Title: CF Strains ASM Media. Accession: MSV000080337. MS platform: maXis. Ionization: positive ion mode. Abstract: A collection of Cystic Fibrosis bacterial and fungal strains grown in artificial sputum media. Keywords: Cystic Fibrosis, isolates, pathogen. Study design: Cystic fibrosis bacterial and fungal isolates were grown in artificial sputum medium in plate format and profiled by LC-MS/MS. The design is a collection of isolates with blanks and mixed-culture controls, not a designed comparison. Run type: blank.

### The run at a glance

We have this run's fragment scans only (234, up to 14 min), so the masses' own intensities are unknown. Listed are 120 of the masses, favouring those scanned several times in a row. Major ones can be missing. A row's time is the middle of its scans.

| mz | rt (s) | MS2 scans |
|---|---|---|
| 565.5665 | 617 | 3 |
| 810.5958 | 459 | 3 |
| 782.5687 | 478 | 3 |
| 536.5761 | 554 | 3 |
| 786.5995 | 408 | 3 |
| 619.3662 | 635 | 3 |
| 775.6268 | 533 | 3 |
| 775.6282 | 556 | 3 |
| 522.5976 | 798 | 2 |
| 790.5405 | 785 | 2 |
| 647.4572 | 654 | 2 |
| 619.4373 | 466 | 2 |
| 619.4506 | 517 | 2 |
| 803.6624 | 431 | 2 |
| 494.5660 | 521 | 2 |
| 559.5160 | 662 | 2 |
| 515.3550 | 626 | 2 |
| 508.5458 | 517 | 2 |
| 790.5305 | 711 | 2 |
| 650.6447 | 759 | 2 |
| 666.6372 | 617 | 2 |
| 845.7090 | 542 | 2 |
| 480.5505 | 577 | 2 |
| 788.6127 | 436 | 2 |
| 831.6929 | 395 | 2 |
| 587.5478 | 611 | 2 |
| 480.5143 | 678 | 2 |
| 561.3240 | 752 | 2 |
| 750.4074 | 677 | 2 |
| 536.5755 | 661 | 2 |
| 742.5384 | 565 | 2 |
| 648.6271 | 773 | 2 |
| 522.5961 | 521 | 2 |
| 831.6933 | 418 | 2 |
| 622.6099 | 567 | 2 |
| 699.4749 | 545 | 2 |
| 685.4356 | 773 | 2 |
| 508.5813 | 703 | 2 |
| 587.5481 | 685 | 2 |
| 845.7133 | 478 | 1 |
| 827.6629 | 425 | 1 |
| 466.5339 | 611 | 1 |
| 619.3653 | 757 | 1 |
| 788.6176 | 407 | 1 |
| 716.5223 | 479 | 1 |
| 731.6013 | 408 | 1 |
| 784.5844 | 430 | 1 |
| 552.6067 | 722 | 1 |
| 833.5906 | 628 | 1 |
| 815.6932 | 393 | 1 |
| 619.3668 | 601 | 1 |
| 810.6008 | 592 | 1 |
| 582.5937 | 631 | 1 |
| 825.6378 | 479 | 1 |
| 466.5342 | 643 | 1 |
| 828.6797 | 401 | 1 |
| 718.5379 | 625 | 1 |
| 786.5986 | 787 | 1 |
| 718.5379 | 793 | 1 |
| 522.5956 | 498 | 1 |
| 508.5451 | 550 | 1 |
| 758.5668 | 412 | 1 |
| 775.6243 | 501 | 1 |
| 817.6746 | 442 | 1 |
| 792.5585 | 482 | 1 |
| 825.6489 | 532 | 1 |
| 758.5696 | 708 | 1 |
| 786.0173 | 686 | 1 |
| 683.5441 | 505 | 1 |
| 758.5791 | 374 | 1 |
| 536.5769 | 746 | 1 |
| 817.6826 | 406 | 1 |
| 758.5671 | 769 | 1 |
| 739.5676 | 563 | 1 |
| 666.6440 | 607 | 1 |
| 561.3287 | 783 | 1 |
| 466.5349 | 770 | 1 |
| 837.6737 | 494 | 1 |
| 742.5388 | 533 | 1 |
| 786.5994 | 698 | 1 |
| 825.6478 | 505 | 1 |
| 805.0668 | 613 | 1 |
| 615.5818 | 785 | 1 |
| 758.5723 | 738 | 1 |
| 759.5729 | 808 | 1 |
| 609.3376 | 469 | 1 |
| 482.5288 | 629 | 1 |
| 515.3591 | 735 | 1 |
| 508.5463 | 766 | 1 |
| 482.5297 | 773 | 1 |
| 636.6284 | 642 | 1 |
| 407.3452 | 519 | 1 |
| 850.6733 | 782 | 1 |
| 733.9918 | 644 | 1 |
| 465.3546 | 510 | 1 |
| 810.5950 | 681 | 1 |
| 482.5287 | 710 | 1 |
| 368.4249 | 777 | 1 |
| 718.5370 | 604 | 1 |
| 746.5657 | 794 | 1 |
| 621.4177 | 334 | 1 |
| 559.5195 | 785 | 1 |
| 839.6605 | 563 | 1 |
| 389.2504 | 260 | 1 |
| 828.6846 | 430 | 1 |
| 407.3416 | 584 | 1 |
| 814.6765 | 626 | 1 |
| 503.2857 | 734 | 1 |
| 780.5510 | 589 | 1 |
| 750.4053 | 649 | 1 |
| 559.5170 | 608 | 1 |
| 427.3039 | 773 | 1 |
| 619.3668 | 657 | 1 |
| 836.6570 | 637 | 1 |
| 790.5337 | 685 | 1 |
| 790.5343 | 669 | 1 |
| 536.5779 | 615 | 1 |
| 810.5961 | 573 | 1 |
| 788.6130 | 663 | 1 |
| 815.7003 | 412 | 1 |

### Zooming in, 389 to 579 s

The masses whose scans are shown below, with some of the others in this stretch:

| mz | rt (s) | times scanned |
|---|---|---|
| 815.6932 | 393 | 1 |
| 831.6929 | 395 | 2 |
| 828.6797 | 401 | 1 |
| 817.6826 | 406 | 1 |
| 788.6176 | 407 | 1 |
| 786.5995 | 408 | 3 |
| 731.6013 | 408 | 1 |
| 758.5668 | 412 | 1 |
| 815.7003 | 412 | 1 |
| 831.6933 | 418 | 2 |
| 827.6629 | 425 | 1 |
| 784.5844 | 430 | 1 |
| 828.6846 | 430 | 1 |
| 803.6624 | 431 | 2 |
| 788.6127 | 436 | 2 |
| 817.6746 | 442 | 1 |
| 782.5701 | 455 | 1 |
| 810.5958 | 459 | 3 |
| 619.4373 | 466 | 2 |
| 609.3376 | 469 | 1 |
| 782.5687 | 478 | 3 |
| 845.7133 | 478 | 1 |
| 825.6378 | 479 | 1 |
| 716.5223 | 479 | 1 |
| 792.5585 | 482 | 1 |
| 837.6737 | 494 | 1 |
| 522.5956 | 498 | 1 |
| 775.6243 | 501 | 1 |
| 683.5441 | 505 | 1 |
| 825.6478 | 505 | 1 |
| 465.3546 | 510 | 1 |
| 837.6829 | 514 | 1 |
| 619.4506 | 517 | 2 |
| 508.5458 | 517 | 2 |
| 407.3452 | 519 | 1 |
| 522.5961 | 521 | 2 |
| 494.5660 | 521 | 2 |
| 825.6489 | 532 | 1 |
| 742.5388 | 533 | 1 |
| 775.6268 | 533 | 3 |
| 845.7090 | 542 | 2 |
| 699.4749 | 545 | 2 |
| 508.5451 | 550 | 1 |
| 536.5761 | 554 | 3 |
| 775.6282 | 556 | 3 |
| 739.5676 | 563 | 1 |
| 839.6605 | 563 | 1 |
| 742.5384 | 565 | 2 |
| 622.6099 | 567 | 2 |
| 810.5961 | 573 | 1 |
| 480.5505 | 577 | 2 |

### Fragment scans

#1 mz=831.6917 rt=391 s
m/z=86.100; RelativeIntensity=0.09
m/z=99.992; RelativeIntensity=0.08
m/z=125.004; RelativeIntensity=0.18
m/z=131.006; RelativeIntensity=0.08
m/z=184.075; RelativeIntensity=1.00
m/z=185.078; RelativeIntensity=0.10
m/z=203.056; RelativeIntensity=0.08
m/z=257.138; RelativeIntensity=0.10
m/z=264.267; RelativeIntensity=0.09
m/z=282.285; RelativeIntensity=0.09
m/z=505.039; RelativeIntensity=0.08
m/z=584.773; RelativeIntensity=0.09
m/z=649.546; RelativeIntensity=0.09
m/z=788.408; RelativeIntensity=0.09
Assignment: Best ion formula, uncertain: C47H96N2O7P+. Confidence 0.57.
Peaks: 264.267 C18H34N+

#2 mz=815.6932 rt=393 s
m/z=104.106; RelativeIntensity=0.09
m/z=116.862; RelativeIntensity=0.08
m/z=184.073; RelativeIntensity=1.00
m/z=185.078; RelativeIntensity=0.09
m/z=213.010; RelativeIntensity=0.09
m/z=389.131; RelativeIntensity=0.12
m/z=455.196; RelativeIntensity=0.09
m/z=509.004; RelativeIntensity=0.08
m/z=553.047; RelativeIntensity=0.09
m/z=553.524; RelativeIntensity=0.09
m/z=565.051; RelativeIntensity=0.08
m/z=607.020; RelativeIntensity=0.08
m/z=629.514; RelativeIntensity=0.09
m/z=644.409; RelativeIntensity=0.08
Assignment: Probably SM 42:1;O2, C47H95N2O6P, as [M+H]+. A better scan would help confirm this. Confidence 0.71.
Peaks: 104.106 C5H14NO+; 184.073 C5H15NO4P+

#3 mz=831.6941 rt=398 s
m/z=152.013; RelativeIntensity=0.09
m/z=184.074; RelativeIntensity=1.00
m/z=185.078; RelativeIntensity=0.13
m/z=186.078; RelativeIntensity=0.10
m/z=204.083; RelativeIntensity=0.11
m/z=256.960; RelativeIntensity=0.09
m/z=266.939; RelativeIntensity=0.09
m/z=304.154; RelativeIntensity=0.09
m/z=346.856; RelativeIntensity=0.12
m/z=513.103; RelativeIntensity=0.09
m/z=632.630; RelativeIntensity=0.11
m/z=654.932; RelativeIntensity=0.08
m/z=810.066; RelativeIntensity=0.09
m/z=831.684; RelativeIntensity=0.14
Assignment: Best ion formula, uncertain: C47H96N2O7P+.
Peaks: 184.074 C5H15NO4P+

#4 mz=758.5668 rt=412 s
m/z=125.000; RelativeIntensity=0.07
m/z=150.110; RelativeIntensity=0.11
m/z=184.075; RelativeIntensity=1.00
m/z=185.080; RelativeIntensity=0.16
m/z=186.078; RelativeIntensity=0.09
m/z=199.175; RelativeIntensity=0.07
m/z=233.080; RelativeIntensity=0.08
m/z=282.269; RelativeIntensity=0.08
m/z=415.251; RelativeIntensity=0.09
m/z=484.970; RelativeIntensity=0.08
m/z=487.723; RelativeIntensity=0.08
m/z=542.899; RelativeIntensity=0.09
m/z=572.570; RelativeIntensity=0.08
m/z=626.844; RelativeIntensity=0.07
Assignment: Lipid: PC 34:2 (C42H80NO8P, [M+H]+).
Peaks: 125.000 C2H6O4P+

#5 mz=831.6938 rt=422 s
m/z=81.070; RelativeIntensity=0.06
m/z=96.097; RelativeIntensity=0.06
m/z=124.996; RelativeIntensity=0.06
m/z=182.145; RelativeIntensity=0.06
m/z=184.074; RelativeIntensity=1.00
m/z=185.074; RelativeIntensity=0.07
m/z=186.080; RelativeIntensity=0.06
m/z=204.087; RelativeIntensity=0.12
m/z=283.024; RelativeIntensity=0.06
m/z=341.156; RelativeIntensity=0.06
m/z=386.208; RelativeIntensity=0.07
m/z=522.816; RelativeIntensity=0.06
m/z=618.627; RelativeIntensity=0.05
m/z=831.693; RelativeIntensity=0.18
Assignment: Best ion formula, uncertain: C47H96N2O7P+. Confidence 0.74.
Peaks: 81.070 C6H9+; 184.074 C5H15NO4P+; 386.208 C19H33NO5P+; 831.693 C47H96N2O7P+ (precursor)

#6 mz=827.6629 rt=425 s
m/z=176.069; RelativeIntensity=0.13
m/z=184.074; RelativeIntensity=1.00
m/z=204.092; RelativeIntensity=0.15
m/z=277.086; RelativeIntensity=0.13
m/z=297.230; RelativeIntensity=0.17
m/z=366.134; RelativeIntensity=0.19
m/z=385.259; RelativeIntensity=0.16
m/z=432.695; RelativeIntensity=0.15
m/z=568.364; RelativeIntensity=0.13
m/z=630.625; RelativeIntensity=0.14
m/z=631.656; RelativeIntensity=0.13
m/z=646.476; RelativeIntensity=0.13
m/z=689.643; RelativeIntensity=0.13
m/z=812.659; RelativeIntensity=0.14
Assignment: Best ion formula, uncertain: C47H92N2O7P+.
Peaks: 176.069 C10H10NO2+; 297.230 C13H34N2O3P+; 646.476 C35H69NO7P+ (loss of C12H23N)

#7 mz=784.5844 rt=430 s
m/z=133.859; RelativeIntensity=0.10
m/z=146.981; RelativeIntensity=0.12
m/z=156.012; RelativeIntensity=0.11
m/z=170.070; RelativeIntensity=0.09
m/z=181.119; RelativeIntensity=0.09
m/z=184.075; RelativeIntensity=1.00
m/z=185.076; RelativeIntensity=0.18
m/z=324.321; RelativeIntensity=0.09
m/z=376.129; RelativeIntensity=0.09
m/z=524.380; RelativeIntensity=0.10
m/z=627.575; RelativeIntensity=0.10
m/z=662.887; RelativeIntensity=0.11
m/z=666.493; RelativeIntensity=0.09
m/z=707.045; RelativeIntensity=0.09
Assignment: Probably PC 36:3, C44H82NO8P, as [M+H]+. Confidence 0.74.
Peaks: 184.075 C12H10NO+; 627.575 C42H75O3+ (loss of C2H8NO5P)

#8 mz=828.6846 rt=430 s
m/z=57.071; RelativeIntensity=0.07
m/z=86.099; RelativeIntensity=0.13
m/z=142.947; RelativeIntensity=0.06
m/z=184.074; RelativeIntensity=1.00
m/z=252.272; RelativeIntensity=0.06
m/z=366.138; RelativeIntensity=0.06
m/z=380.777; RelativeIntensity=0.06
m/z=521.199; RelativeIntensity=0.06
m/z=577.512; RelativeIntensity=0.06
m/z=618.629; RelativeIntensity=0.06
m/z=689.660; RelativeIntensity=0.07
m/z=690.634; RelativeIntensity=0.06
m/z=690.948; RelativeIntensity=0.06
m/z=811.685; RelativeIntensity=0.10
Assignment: ether phosphatidylcholine; PC O-40:2; C48H94NO7P; [M+H]+.
Peaks: 57.071 C4H9+; 184.074 C5H15NO4P+; 689.660 C42H90O4P+ (loss of C6H5NO3)

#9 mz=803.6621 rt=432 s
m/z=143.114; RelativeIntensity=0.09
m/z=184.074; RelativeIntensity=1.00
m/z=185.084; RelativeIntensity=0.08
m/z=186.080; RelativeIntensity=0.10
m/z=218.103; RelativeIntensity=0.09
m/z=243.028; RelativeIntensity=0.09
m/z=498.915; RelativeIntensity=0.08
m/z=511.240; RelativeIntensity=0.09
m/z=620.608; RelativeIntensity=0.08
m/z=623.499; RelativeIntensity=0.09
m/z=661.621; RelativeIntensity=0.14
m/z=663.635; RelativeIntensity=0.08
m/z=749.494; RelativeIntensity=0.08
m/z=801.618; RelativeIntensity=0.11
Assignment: Best ion formula, uncertain: C45H92N2O7P+. Confidence 0.56.
Peaks: 620.608 C44H78N+; 623.499 C34H72O7P+ (loss of C11H20N2)

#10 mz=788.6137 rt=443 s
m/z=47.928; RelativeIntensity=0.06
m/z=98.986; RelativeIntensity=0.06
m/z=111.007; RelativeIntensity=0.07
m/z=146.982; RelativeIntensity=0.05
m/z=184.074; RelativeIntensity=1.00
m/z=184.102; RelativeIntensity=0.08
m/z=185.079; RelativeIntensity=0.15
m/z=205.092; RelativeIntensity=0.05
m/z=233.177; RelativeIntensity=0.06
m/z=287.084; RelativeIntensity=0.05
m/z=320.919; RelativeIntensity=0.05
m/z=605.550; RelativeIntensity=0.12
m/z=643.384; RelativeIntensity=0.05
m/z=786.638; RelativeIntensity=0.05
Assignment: Likely formula C44H86NO8P ([M+H]+, ion C44H87NO8P+). Confidence 0.94.
Peaks: 111.007 C5H3O3+; 233.177 C12H25O4+; 605.550 C39H73O4+ (loss of C5H14NO4P)

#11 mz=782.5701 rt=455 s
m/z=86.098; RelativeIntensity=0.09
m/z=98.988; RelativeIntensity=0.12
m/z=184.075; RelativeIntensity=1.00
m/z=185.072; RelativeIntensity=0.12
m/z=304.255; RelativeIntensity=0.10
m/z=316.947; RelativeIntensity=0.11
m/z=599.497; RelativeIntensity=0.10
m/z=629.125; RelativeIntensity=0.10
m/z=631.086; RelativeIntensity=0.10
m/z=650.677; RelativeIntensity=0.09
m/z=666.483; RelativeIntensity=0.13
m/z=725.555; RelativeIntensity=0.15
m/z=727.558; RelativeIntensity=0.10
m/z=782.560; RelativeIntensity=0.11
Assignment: Probably PC 36:4, C44H80NO8P, as [M+H]+. Confidence 0.74.
Peaks: 666.483 C38H69NO6P+ (loss of C6H12O2); 727.558 C42H80O7P+ (loss of C2HNO)

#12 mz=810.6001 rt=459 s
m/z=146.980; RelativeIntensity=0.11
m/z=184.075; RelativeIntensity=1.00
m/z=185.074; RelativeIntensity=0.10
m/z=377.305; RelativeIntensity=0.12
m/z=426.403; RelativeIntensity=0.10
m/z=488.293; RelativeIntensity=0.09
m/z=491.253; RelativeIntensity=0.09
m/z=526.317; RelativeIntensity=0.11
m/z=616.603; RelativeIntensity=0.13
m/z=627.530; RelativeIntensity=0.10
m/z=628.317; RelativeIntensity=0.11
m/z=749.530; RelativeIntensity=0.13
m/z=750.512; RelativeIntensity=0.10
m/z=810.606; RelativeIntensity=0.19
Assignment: Probably PC 38:4, C46H84NO8P, as [M+H]+. Confidence 0.74.
Peaks: 377.305 C24H41O3+; 616.603 C41H78NO2+ (loss of C5H7O6P); 810.606 C46H85NO8P+ (precursor)

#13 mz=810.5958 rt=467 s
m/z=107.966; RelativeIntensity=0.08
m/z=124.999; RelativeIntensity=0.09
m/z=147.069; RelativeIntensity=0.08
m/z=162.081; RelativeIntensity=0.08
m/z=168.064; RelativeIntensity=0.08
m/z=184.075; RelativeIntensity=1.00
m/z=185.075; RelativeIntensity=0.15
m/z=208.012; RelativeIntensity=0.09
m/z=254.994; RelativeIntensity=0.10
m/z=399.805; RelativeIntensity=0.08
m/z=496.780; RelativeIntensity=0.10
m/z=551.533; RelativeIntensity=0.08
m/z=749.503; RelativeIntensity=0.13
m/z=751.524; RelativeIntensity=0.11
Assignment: Probably PC 38:4, C46H84NO8P, as [M+H]+. Confidence 0.77.
Peaks: 124.999 C2H6O4P+; 168.064 C8H10NO3+; 751.524 C43H76O8P+ (loss of C3H9N)

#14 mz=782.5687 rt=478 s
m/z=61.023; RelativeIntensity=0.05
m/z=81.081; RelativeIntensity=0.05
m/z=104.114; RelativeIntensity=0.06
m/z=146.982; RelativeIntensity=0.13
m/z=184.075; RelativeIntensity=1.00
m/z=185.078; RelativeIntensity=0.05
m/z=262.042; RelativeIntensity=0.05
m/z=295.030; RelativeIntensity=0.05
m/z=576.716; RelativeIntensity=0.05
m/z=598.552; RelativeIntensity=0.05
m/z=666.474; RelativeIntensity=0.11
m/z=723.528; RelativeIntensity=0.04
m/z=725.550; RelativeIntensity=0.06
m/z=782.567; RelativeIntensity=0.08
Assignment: Likely formula C44H80NO8P ([M+H]+, ion C44H81NO8P+). Confidence 0.90. Class: Glycerophospholipids.
Peaks: 723.528 C42H76O7P+ (loss of C2H5NO); 725.550 C42H78O7P+ (loss of C2H3NO); 782.567 C44H81NO8P+ (precursor)

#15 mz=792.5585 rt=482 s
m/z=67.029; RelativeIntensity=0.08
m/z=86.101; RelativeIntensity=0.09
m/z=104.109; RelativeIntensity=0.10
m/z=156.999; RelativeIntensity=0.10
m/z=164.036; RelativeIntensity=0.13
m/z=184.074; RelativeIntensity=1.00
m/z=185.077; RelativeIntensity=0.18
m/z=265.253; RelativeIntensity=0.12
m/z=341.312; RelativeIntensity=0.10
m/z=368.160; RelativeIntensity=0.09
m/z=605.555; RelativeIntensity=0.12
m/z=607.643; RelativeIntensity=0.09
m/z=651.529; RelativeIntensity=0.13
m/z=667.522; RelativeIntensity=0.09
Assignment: Best ion formula, uncertain: C45H79NO8P+. Confidence 0.74. Class: Glycerophospholipids.
Peaks: 164.036 C8H6NO3+; 184.074 C5H15NO4P+; 265.253 C18H33O+; 368.160 C18H27NO5P+

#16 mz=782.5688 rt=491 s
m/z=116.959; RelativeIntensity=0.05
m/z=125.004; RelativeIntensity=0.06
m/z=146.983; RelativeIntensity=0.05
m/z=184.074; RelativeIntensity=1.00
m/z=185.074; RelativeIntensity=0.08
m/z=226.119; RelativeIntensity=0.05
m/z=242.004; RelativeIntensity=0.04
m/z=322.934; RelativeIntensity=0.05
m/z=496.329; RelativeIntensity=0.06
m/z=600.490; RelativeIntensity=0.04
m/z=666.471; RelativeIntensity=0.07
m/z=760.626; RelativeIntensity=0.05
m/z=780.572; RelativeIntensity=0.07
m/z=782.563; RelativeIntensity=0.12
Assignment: Likely formula C44H80NO8P ([M+H]+, ion C44H81NO8P+). Confidence 0.88. Class: Glycerophospholipids.
Peaks: 146.983 C4H4O4P+; 226.119 C8H21NO4P+; 782.563 C44H81NO8P+ (precursor)

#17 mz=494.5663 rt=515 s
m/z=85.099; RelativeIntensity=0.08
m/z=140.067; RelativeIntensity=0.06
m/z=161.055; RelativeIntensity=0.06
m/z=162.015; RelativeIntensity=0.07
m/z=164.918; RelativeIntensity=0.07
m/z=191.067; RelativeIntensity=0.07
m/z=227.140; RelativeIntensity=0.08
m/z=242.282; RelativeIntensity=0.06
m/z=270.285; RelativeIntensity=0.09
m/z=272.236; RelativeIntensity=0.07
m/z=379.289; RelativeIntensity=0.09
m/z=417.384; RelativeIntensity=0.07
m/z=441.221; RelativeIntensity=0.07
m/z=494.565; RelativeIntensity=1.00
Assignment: Best ion formula, uncertain: C34H72N+. A better scan would help confirm this.

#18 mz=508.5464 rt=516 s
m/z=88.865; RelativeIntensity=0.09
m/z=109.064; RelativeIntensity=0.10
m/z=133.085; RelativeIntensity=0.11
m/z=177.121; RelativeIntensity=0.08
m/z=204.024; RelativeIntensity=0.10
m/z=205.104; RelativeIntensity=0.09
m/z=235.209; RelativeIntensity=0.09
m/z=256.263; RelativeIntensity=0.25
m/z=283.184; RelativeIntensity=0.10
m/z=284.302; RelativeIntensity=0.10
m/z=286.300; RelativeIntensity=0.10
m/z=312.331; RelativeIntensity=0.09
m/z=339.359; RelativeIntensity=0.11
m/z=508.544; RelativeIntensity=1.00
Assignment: Best ion formula, uncertain: C34H70NO+.

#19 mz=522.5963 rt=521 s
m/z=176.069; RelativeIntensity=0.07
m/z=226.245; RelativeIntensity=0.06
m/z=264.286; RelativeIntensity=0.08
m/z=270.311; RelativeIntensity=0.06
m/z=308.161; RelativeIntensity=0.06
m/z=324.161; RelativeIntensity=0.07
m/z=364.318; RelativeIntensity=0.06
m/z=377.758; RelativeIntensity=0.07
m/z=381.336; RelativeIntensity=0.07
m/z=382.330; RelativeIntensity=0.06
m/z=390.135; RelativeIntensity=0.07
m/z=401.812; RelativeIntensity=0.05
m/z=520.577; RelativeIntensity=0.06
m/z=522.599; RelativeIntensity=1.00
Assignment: Best ion formula, uncertain: C36H76N+.

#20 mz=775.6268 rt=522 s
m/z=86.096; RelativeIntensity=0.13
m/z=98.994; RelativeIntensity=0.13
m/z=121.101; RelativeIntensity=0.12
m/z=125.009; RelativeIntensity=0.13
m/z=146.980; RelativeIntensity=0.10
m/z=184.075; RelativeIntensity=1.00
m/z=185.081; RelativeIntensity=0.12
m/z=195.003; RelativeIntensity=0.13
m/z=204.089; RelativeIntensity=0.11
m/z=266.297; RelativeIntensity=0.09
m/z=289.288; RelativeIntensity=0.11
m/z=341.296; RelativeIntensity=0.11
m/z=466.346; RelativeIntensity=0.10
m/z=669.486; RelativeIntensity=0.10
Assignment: Likely formula C43H87N2O7P ([M+H]+, ion C43H88N2O7P+). A better scan would help confirm this. Confidence 0.71.
Peaks: 86.096 C5H12N+; 121.101 C9H13+; 289.288 C21H37+

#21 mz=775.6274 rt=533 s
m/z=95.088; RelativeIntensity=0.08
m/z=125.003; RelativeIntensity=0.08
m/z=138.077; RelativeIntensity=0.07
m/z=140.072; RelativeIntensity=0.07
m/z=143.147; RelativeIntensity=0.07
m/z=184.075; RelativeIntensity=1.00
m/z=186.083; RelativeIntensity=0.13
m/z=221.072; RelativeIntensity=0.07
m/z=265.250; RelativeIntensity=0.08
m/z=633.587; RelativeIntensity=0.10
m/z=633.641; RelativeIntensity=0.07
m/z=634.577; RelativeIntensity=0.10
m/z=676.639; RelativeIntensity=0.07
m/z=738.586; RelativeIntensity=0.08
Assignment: Best ion formula, uncertain: C43H88N2O7P+. A better scan would help confirm this. Confidence 0.63.
Peaks: 138.077 C4H12NO4+; 634.577 C40H76NO4+; 676.639 C40H87NO4P+ (loss of C3HNO3)

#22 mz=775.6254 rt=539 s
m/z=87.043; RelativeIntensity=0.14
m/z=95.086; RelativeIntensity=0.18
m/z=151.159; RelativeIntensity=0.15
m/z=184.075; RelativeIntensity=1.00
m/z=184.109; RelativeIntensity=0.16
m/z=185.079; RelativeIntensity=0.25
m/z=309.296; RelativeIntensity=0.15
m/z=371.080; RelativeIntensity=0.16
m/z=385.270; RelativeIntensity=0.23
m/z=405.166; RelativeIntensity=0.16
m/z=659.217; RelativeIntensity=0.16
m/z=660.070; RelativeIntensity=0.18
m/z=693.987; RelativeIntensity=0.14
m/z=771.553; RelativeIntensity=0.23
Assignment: Best ion formula, uncertain: C43H88N2O7P+. A better scan would help confirm this.

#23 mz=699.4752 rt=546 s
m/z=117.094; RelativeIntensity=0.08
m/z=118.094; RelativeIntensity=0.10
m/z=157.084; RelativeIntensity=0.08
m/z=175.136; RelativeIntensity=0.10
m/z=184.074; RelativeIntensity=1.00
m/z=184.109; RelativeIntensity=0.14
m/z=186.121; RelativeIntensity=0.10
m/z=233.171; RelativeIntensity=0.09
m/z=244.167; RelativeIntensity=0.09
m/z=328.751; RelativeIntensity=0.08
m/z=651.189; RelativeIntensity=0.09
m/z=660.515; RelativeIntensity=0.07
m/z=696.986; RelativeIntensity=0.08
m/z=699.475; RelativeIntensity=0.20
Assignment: Best ion formula, uncertain: C37H68N2O8P+.
Peaks: 184.074 C5H15NO4P+; 184.109 C6H19NO3P+; 699.475 C37H68N2O8P+ (precursor)

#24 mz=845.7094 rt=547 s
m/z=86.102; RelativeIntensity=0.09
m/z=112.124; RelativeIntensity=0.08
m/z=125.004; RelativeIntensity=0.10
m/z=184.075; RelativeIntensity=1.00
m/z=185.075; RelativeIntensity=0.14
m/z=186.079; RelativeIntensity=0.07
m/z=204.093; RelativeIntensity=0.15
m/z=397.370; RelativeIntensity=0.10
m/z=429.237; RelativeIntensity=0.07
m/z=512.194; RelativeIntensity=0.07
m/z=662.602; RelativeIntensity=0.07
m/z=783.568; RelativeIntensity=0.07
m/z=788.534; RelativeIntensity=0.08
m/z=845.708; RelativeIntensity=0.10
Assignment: Probably PC O-40:2, C48H94NO7P, as [M+NH4]+. Confidence 0.74.
Peaks: 184.075 C12H10NO+; 845.708 C48H98N2O7P+ (precursor)

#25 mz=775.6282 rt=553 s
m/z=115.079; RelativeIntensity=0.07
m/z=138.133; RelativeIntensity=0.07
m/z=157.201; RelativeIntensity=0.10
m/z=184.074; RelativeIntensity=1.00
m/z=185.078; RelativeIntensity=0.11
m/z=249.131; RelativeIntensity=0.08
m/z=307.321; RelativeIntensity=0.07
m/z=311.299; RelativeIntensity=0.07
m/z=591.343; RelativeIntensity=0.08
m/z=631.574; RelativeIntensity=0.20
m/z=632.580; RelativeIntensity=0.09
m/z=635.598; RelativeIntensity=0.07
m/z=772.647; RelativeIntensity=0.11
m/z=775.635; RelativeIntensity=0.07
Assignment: Best ion formula, uncertain: C43H88N2O7P+.

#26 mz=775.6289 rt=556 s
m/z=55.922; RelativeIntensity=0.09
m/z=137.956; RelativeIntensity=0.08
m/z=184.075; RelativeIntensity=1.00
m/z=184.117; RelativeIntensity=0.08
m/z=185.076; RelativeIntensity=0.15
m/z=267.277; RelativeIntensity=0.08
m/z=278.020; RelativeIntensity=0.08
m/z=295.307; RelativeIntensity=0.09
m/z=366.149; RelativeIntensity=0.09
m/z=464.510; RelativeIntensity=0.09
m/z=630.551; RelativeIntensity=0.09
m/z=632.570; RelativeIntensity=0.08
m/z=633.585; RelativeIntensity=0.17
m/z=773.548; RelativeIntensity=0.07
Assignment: Best ion formula, uncertain: C43H88N2O7P+.

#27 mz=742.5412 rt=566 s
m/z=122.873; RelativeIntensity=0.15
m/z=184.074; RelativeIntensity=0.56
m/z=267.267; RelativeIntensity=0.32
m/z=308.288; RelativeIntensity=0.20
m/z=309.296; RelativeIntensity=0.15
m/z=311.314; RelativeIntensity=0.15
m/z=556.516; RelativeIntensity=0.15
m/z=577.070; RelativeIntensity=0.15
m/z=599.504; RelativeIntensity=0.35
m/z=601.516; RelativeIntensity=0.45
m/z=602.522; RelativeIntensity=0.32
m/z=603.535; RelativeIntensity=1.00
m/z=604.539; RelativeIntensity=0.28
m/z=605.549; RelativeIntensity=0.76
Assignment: Best ion formula, uncertain: C41H77NO8P+. Confidence 0.79. Class: Glycerophospholipids.
Peaks: 184.074 C5H15NO4P+; 267.267 C18H35O+; 599.504 C39H67O4+; 601.516 C39H69O4+ (loss of C2H8NO4P); 602.522 C35H73NO4P+ (loss of C6H4O4); 603.535 C39H71O4+ (loss of C2H6NO4P); 605.549 C39H73O4+ (loss of C2H4NO4P)

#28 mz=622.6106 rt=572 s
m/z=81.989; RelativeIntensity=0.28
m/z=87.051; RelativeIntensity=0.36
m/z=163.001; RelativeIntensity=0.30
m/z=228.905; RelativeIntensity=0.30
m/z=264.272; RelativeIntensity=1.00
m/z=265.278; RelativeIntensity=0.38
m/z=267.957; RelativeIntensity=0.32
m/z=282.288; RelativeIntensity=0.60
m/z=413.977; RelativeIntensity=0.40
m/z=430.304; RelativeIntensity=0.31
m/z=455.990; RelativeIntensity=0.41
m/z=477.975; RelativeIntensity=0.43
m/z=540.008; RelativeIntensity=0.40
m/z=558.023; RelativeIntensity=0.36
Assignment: Best ion formula, uncertain: C40H80NO3+. A better scan would help confirm this.

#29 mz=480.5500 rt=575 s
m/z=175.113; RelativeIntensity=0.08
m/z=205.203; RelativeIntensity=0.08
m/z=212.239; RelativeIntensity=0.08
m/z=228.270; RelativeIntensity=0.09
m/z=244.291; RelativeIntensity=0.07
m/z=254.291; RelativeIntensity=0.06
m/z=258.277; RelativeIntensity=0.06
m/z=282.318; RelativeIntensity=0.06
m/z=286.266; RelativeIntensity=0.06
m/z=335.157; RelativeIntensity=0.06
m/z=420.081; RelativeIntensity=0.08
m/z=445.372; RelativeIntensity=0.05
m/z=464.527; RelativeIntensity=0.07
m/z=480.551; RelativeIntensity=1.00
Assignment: Best ion formula, uncertain: C33H70N+.

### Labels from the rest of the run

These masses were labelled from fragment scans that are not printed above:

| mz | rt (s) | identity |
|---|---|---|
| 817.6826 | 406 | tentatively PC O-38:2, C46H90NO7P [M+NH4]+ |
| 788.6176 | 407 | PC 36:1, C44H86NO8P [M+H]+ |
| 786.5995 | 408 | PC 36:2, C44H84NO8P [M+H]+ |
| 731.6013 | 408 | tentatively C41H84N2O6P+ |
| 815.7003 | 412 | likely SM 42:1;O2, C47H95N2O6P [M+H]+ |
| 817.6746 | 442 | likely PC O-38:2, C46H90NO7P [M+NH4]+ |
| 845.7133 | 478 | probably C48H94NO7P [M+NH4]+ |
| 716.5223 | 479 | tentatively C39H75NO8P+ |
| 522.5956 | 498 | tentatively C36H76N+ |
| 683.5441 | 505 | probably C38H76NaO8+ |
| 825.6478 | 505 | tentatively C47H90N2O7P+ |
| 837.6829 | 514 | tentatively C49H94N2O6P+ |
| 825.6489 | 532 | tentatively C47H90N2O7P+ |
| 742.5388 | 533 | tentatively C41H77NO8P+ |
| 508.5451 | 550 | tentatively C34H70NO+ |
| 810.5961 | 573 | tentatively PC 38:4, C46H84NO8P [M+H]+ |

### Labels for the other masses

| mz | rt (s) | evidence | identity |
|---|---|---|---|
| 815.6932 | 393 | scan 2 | likely SM 42:1;O2, C47H95N2O6P [M+H]+ |
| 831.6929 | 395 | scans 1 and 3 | tentatively C47H96N2O7P+ |
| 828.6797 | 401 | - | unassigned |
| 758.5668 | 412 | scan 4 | PC 34:2, C42H80NO8P [M+H]+ |
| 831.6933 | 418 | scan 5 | tentatively C47H96N2O7P+ |
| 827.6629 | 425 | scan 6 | tentatively C47H92N2O7P+ |
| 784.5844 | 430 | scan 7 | likely PC 36:3, C44H82NO8P [M+H]+ |
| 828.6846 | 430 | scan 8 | PC O-40:2, C48H94NO7P [M+H]+ |
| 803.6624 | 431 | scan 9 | tentatively C45H92N2O7P+ |
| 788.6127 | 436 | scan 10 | probably C44H86NO8P [M+H]+ |
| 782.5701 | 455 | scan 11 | likely PC 36:4, C44H80NO8P [M+H]+ |
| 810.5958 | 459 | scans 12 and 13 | likely PC 38:4, C46H84NO8P [M+H]+ |
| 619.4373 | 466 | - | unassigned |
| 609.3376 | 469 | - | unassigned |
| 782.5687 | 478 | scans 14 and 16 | probably C44H80NO8P [M+H]+ |
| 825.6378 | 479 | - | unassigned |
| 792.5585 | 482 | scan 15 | tentatively C45H79NO8P+ |
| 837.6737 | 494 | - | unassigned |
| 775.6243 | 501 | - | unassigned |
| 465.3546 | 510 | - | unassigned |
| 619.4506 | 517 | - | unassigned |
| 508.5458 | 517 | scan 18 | tentatively C34H70NO+ |
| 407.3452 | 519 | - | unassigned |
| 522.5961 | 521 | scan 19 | tentatively C36H76N+ |
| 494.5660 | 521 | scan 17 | tentatively C34H72N+ |
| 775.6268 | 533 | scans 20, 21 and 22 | probably C43H87N2O7P [M+H]+ |
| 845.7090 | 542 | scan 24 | likely PC O-40:2, C48H94NO7P [M+NH4]+ |
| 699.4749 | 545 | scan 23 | tentatively C37H68N2O8P+ |
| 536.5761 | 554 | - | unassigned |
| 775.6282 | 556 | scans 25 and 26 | tentatively C43H88N2O7P+ |
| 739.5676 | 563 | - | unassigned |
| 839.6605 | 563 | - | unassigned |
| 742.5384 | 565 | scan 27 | tentatively C41H77NO8P+ |
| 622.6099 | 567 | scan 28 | tentatively C40H80NO3+ |
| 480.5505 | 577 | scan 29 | tentatively C33H70N+ |